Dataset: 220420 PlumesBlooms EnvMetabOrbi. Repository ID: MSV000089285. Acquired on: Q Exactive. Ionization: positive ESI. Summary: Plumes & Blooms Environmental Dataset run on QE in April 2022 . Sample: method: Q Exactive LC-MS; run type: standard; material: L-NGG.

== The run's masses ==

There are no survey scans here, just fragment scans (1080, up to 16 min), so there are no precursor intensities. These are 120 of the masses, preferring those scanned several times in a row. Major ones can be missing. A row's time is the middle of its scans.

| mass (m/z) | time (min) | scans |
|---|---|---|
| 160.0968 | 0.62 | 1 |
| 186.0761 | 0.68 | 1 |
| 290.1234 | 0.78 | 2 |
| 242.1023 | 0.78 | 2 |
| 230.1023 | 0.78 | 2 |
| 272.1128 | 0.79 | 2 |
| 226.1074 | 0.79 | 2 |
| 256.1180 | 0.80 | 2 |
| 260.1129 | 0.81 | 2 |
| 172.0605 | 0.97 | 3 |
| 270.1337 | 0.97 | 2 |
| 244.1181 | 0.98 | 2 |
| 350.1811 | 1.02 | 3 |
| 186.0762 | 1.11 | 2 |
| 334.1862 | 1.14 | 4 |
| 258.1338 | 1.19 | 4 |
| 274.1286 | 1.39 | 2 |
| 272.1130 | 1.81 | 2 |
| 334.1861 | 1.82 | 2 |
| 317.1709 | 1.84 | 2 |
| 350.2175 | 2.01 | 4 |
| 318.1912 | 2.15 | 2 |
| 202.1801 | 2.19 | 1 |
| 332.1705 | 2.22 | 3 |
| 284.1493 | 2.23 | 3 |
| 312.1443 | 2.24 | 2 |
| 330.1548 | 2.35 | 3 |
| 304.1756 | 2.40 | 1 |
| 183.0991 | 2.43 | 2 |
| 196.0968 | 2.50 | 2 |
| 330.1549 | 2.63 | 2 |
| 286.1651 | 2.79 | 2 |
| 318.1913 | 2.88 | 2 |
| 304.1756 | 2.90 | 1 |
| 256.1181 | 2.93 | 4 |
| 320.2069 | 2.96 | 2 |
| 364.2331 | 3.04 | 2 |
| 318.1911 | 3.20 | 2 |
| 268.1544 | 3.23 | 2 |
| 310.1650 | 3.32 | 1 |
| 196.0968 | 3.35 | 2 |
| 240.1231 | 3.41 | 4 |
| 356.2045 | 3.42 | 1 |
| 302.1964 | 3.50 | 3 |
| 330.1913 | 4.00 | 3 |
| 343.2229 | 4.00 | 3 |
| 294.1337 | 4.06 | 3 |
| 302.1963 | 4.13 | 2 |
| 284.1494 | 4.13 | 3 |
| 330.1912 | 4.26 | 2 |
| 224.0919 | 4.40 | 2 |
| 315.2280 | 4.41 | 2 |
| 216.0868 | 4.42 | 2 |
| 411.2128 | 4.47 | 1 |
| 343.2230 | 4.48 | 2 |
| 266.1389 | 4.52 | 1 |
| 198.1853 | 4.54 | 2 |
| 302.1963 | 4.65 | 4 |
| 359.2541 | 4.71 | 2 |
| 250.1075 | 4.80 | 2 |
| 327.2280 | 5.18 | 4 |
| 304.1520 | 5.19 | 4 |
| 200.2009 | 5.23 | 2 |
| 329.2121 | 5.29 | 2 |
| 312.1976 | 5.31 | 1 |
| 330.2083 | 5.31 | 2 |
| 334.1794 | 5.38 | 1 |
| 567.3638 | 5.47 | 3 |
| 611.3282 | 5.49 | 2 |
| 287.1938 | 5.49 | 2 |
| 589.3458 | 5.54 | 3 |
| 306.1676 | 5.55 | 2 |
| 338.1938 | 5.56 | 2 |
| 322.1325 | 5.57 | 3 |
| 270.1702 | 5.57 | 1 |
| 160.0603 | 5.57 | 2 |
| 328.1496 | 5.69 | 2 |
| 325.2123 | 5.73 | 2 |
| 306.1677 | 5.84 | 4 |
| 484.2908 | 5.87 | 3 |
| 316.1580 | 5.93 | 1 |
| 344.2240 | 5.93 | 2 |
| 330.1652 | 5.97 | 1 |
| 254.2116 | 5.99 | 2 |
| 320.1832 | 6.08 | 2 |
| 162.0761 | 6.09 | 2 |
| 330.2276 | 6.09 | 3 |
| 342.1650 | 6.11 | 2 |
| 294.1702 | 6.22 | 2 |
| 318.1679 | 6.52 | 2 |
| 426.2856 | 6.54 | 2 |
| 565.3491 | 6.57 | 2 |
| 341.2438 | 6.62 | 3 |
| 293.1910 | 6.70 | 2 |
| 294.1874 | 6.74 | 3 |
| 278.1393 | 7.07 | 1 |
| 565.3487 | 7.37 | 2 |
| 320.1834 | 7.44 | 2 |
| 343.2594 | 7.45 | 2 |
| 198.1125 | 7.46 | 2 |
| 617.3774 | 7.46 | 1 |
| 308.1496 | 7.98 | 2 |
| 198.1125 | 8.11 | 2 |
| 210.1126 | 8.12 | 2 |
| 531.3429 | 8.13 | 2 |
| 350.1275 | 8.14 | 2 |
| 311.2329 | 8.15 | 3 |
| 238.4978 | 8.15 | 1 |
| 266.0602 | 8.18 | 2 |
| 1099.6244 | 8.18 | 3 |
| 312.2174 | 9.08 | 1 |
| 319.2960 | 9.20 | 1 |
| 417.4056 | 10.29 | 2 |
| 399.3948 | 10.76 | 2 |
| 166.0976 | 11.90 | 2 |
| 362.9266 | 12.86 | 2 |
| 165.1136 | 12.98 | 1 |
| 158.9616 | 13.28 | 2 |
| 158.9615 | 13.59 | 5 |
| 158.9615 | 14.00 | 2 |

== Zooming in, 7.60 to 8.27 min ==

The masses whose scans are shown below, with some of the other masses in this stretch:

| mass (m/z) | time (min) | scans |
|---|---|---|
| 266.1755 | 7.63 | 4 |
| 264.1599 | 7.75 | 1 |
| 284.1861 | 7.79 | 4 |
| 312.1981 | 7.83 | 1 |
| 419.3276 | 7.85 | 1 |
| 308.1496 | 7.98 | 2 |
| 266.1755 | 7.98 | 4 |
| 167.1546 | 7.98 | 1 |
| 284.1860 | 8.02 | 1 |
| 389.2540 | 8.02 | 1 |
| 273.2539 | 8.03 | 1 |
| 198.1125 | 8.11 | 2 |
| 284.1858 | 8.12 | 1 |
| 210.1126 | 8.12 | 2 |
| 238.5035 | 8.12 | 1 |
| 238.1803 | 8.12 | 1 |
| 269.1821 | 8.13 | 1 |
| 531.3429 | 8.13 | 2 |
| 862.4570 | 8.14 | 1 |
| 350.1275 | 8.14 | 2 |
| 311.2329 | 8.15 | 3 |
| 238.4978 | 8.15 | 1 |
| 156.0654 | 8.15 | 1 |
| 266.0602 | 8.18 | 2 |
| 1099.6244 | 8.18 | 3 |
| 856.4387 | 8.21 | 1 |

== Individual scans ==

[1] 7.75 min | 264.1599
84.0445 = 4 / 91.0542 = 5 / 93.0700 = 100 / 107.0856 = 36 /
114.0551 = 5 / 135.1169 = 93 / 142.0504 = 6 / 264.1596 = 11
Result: Ion formula C15H22NO3+; adduct and structure open.

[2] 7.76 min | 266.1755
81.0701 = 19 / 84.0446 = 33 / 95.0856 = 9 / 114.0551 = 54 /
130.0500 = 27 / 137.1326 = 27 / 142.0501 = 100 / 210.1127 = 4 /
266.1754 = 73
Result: Ion formula C15H24NO3+; adduct and structure open.

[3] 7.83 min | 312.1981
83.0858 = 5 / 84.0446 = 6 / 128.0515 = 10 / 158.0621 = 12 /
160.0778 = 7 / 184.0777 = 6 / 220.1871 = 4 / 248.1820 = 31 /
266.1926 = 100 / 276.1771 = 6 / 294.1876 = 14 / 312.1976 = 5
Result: Precursor loses H2O to 294.1876, CH2O2 to 266.1926, CH2O2 + H2O to 248.1820. Fragments with one fitting formula: 84.0446 C4H6NO+. No confident formula. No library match.

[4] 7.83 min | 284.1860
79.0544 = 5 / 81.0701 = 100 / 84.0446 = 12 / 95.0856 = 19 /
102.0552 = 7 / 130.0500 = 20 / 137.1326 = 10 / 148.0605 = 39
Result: [M]+, C15H26NO4, CC(C)=CCCC(C)=CC[NH2+]C(CCC(=O)O)C(=O)O, N-geranyl-L-glutamic acid [level 2]

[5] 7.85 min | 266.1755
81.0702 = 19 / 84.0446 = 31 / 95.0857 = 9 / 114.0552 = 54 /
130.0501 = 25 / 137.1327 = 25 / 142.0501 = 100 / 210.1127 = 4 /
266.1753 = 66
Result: Ion formula C15H24NO3+; adduct and structure open.

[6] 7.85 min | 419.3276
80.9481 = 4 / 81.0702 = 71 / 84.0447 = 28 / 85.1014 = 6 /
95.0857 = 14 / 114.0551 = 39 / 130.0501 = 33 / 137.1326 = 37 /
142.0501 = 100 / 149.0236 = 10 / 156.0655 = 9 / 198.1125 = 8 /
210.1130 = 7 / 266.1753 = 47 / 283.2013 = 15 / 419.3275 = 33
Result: Fragments with one fitting formula: 137.1326 C10H17+, 114.0551 C5H8NO2+, 95.0857 C7H11+, 84.0447 C4H6NO+, 81.0702 C6H9+. Often a marker: 84.0447 (glutamate or glutamine fragment); isomers are possible. No confident formula. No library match.

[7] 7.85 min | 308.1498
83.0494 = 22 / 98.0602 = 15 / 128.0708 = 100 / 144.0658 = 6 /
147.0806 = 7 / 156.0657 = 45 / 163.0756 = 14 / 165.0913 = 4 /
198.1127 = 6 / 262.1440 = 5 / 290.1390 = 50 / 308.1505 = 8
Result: Ion formula C16H22NO5+; adduct and structure open.

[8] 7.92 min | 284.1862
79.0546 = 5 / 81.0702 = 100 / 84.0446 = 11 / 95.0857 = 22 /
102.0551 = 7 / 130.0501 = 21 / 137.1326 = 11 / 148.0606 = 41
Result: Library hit: N-geranyl-L-glutamic acid; C15H26NO4; [M]+; CC(C)=CCCC(C)=CC[NH2+]C(CCC(=O)O)C(=O)O.

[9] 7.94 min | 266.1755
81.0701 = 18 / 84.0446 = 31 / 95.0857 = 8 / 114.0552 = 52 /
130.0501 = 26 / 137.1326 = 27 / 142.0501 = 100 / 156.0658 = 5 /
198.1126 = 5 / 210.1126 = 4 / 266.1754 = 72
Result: Ion formula C15H24NO3+; adduct and structure open.

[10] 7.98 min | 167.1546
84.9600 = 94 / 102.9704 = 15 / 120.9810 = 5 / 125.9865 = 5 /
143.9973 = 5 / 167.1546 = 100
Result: Tentative composition C10H19N2+. The call may need more than this one scan. Much of the strong signal is not assigned to this ion.

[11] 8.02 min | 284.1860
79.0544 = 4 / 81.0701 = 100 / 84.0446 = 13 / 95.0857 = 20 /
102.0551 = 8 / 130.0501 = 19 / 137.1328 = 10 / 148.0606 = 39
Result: [M]+ of N-geranyl-L-glutamic acid (C15H26NO4); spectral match. CC(C)=CCCC(C)=CC[NH2+]C(CCC(=O)O)C(=O)O

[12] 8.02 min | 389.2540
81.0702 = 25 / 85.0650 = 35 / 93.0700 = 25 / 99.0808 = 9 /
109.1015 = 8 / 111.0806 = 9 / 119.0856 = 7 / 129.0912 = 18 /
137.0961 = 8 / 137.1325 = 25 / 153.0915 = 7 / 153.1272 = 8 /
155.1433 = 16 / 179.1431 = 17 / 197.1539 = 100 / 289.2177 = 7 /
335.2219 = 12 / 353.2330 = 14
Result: Precursor loses 2 H2O to 353.2330, 3 H2O to 335.2219. Fragments with one fitting formula: 137.1325 C10H17+, 129.0912 C7H13O2+, 93.0700 C7H9+, 85.0650 C5H9O+, 81.0702 C6H9+. Ranked ion formulas (unconfirmed): C20H37O7+ 0.90. If right, neutral C20H36O7, [M+H]+. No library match.

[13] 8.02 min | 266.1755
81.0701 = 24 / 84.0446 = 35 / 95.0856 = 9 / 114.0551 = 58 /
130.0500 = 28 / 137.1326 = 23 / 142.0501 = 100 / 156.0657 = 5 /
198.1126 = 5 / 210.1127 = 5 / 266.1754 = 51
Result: Ion formula C15H24NO3+; adduct and structure open.

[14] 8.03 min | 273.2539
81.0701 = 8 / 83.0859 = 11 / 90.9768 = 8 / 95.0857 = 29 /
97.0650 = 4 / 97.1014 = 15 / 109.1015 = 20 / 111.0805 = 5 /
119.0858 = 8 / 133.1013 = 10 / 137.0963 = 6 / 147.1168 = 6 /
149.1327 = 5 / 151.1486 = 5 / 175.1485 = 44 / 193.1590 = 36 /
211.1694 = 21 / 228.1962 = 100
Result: Precursor loses C2H7N to 228.1962. Fragments with one fitting formula: 109.1015 C8H13+, 97.1014 C7H13+, 95.0857 C7H11+, 83.0859 C6H11+, 81.0701 C6H9+. Ranked ion formulas (unconfirmed): C15H33N2O2+ 0.10. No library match.

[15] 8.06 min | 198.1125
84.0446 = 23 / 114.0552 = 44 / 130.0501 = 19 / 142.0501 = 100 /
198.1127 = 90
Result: Ion formula C10H16NO3+; adduct and structure open. Likely class: Carboxylic acids and derivatives. Possibly formed in the source.

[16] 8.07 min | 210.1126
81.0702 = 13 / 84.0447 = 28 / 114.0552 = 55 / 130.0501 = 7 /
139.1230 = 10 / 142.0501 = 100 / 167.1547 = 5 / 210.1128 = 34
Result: Ion formula C11H16NO3+; adduct and structure open.

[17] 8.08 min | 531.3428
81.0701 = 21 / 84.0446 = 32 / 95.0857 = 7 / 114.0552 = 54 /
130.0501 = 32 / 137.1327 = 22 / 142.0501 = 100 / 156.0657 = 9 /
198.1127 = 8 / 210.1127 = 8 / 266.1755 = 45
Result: Ion formula C30H47N2O6+; adduct and structure open.
Chance of each structure for C15H23NO3 [2M+H]+:
- CC(C)=CCCC(C)=CCN1C(=O)CCC1C(=O)O (in silico) 0.10
- something else 0.90

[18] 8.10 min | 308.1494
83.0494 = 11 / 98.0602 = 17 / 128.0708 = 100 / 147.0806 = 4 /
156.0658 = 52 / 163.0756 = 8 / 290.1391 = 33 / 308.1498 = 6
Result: Ion formula C16H22NO5+; adduct and structure open. Likely class: Carboxylic acids and derivatives.

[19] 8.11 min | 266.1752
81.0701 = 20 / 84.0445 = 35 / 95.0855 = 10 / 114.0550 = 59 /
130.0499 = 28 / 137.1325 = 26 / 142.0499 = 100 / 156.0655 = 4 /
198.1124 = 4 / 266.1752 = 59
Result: Ion formula C15H24NO3+; adduct and structure open.

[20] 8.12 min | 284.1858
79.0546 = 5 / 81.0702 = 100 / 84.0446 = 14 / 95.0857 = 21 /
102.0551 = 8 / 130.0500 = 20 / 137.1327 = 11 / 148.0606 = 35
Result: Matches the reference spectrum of N-geranyl-L-glutamic acid. Formula C15H26NO4, ion [M]+, structure CC(C)=CCCC(C)=CC[NH2+]C(CCC(=O)O)C(=O)O.

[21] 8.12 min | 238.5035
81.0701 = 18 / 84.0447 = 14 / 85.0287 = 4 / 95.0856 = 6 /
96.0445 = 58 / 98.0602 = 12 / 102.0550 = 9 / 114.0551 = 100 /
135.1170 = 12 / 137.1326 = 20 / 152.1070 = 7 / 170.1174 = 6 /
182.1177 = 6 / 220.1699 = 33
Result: No confident formula. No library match.

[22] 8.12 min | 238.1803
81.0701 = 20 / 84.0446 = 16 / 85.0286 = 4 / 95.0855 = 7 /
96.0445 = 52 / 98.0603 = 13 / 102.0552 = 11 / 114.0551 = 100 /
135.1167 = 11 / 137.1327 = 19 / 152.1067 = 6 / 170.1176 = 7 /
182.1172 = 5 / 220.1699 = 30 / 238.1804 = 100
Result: Ion formula C14H24NO2+; adduct and structure open.

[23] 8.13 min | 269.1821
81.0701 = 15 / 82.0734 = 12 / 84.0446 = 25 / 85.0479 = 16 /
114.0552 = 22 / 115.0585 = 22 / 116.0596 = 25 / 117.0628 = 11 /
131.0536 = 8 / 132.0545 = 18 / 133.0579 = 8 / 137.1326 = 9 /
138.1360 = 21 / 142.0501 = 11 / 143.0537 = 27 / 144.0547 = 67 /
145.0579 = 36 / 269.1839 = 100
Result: No confident formula. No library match.

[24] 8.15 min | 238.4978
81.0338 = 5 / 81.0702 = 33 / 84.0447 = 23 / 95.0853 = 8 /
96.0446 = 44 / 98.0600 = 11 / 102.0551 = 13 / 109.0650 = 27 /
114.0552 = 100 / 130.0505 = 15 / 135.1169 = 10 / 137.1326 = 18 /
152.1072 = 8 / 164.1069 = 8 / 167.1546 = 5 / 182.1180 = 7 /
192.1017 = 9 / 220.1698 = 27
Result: No confident formula. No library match.

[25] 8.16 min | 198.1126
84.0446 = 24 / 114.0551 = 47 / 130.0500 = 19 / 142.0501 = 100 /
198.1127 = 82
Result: Ion formula C10H16NO3+; adduct and structure open. Possibly formed in the source.

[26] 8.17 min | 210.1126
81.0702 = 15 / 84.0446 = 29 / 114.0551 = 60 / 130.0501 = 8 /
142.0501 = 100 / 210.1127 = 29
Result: Ion formula C11H16NO3+; adduct and structure open. Likely class: Carboxylic acids and derivatives.

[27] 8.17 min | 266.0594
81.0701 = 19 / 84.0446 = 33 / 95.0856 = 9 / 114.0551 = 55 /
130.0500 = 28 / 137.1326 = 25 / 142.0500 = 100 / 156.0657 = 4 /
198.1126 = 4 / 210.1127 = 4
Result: Level 4: C11H11N3O3S | [M+H]+.

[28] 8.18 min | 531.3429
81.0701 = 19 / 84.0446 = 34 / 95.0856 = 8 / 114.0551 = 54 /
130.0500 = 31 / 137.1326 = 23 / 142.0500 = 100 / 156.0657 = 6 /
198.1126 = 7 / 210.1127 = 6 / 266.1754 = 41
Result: Ion formula C30H47N2O6+; adduct and structure open.
Chance of each structure for C15H23NO3 [2M+H]+:
- CC(C)=CCCC(C)=CCN1C(=O)CCC1C(=O)O (in silico) 0.10
- something else 0.90

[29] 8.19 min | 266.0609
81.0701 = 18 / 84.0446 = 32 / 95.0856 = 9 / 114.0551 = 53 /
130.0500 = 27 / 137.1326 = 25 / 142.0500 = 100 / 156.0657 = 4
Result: Fragments with one fitting formula: 114.0551 C5H8NO2+, 95.0856 C7H11+, 84.0446 C4H6NO+, 81.0701 C6H9+. Often a marker: 84.0446 (glutamate or glutamine fragment); isomers are possible. No confident formula. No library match.

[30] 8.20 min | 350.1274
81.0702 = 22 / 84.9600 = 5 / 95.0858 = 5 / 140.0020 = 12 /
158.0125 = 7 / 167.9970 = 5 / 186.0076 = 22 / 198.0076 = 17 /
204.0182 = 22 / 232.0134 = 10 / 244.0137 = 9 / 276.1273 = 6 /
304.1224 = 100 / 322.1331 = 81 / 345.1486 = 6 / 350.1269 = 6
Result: Likely metal adduct ion.

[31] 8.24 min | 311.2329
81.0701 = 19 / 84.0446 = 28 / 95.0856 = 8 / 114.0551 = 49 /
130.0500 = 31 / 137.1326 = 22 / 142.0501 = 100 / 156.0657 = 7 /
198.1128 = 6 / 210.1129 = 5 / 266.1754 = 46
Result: Precursor loses C2H7N to 266.1754. Tentative composition C17H31N2O3+.

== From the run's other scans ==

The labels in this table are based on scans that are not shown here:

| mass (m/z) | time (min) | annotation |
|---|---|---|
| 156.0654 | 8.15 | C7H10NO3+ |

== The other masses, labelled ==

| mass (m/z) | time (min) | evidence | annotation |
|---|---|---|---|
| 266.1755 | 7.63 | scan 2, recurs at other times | C15H24NO3+ (perhaps background, or a peak's tail) |
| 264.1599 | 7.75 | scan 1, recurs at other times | C15H22NO3+ (perhaps background, or a peak's tail) |
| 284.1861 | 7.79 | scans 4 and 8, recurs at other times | putatively N-geranyl-L-glutamic acid, C15H26NO4 [M]+ (perhaps background, or a peak's tail) |
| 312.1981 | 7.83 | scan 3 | unlabelled |
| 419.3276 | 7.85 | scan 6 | unlabelled |
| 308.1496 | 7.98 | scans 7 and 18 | C16H22NO5+ |
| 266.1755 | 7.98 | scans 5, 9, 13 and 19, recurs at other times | C15H24NO3+ (perhaps background, or a peak's tail) |
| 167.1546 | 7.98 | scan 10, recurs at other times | tentatively C10H19N2+ (the spectrum may be mixed) (perhaps background, or a peak's tail) |
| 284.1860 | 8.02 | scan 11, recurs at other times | putatively N-geranyl-L-glutamic acid, C15H26NO4 [M]+ (perhaps background, or a peak's tail) |
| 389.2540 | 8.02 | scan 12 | unlabelled |
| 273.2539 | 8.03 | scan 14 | unlabelled |
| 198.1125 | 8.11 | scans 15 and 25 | C10H16NO3+ |
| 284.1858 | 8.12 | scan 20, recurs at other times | putatively N-geranyl-L-glutamic acid, C15H26NO4 [M]+ (perhaps background, or a peak's tail) |
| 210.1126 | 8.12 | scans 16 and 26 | C11H16NO3+ |
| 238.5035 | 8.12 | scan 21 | unlabelled |
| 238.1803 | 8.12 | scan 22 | C14H24NO2+ |
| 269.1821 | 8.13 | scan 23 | unlabelled |
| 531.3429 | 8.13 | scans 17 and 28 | C30H47N2O6+ |
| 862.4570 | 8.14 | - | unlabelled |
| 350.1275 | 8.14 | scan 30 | probably a metal adduct ion |
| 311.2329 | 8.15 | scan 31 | tentatively C17H31N2O3+ |
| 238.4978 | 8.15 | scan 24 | unlabelled |
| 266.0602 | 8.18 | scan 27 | probably C11H11N3O3S [M+H]+ |
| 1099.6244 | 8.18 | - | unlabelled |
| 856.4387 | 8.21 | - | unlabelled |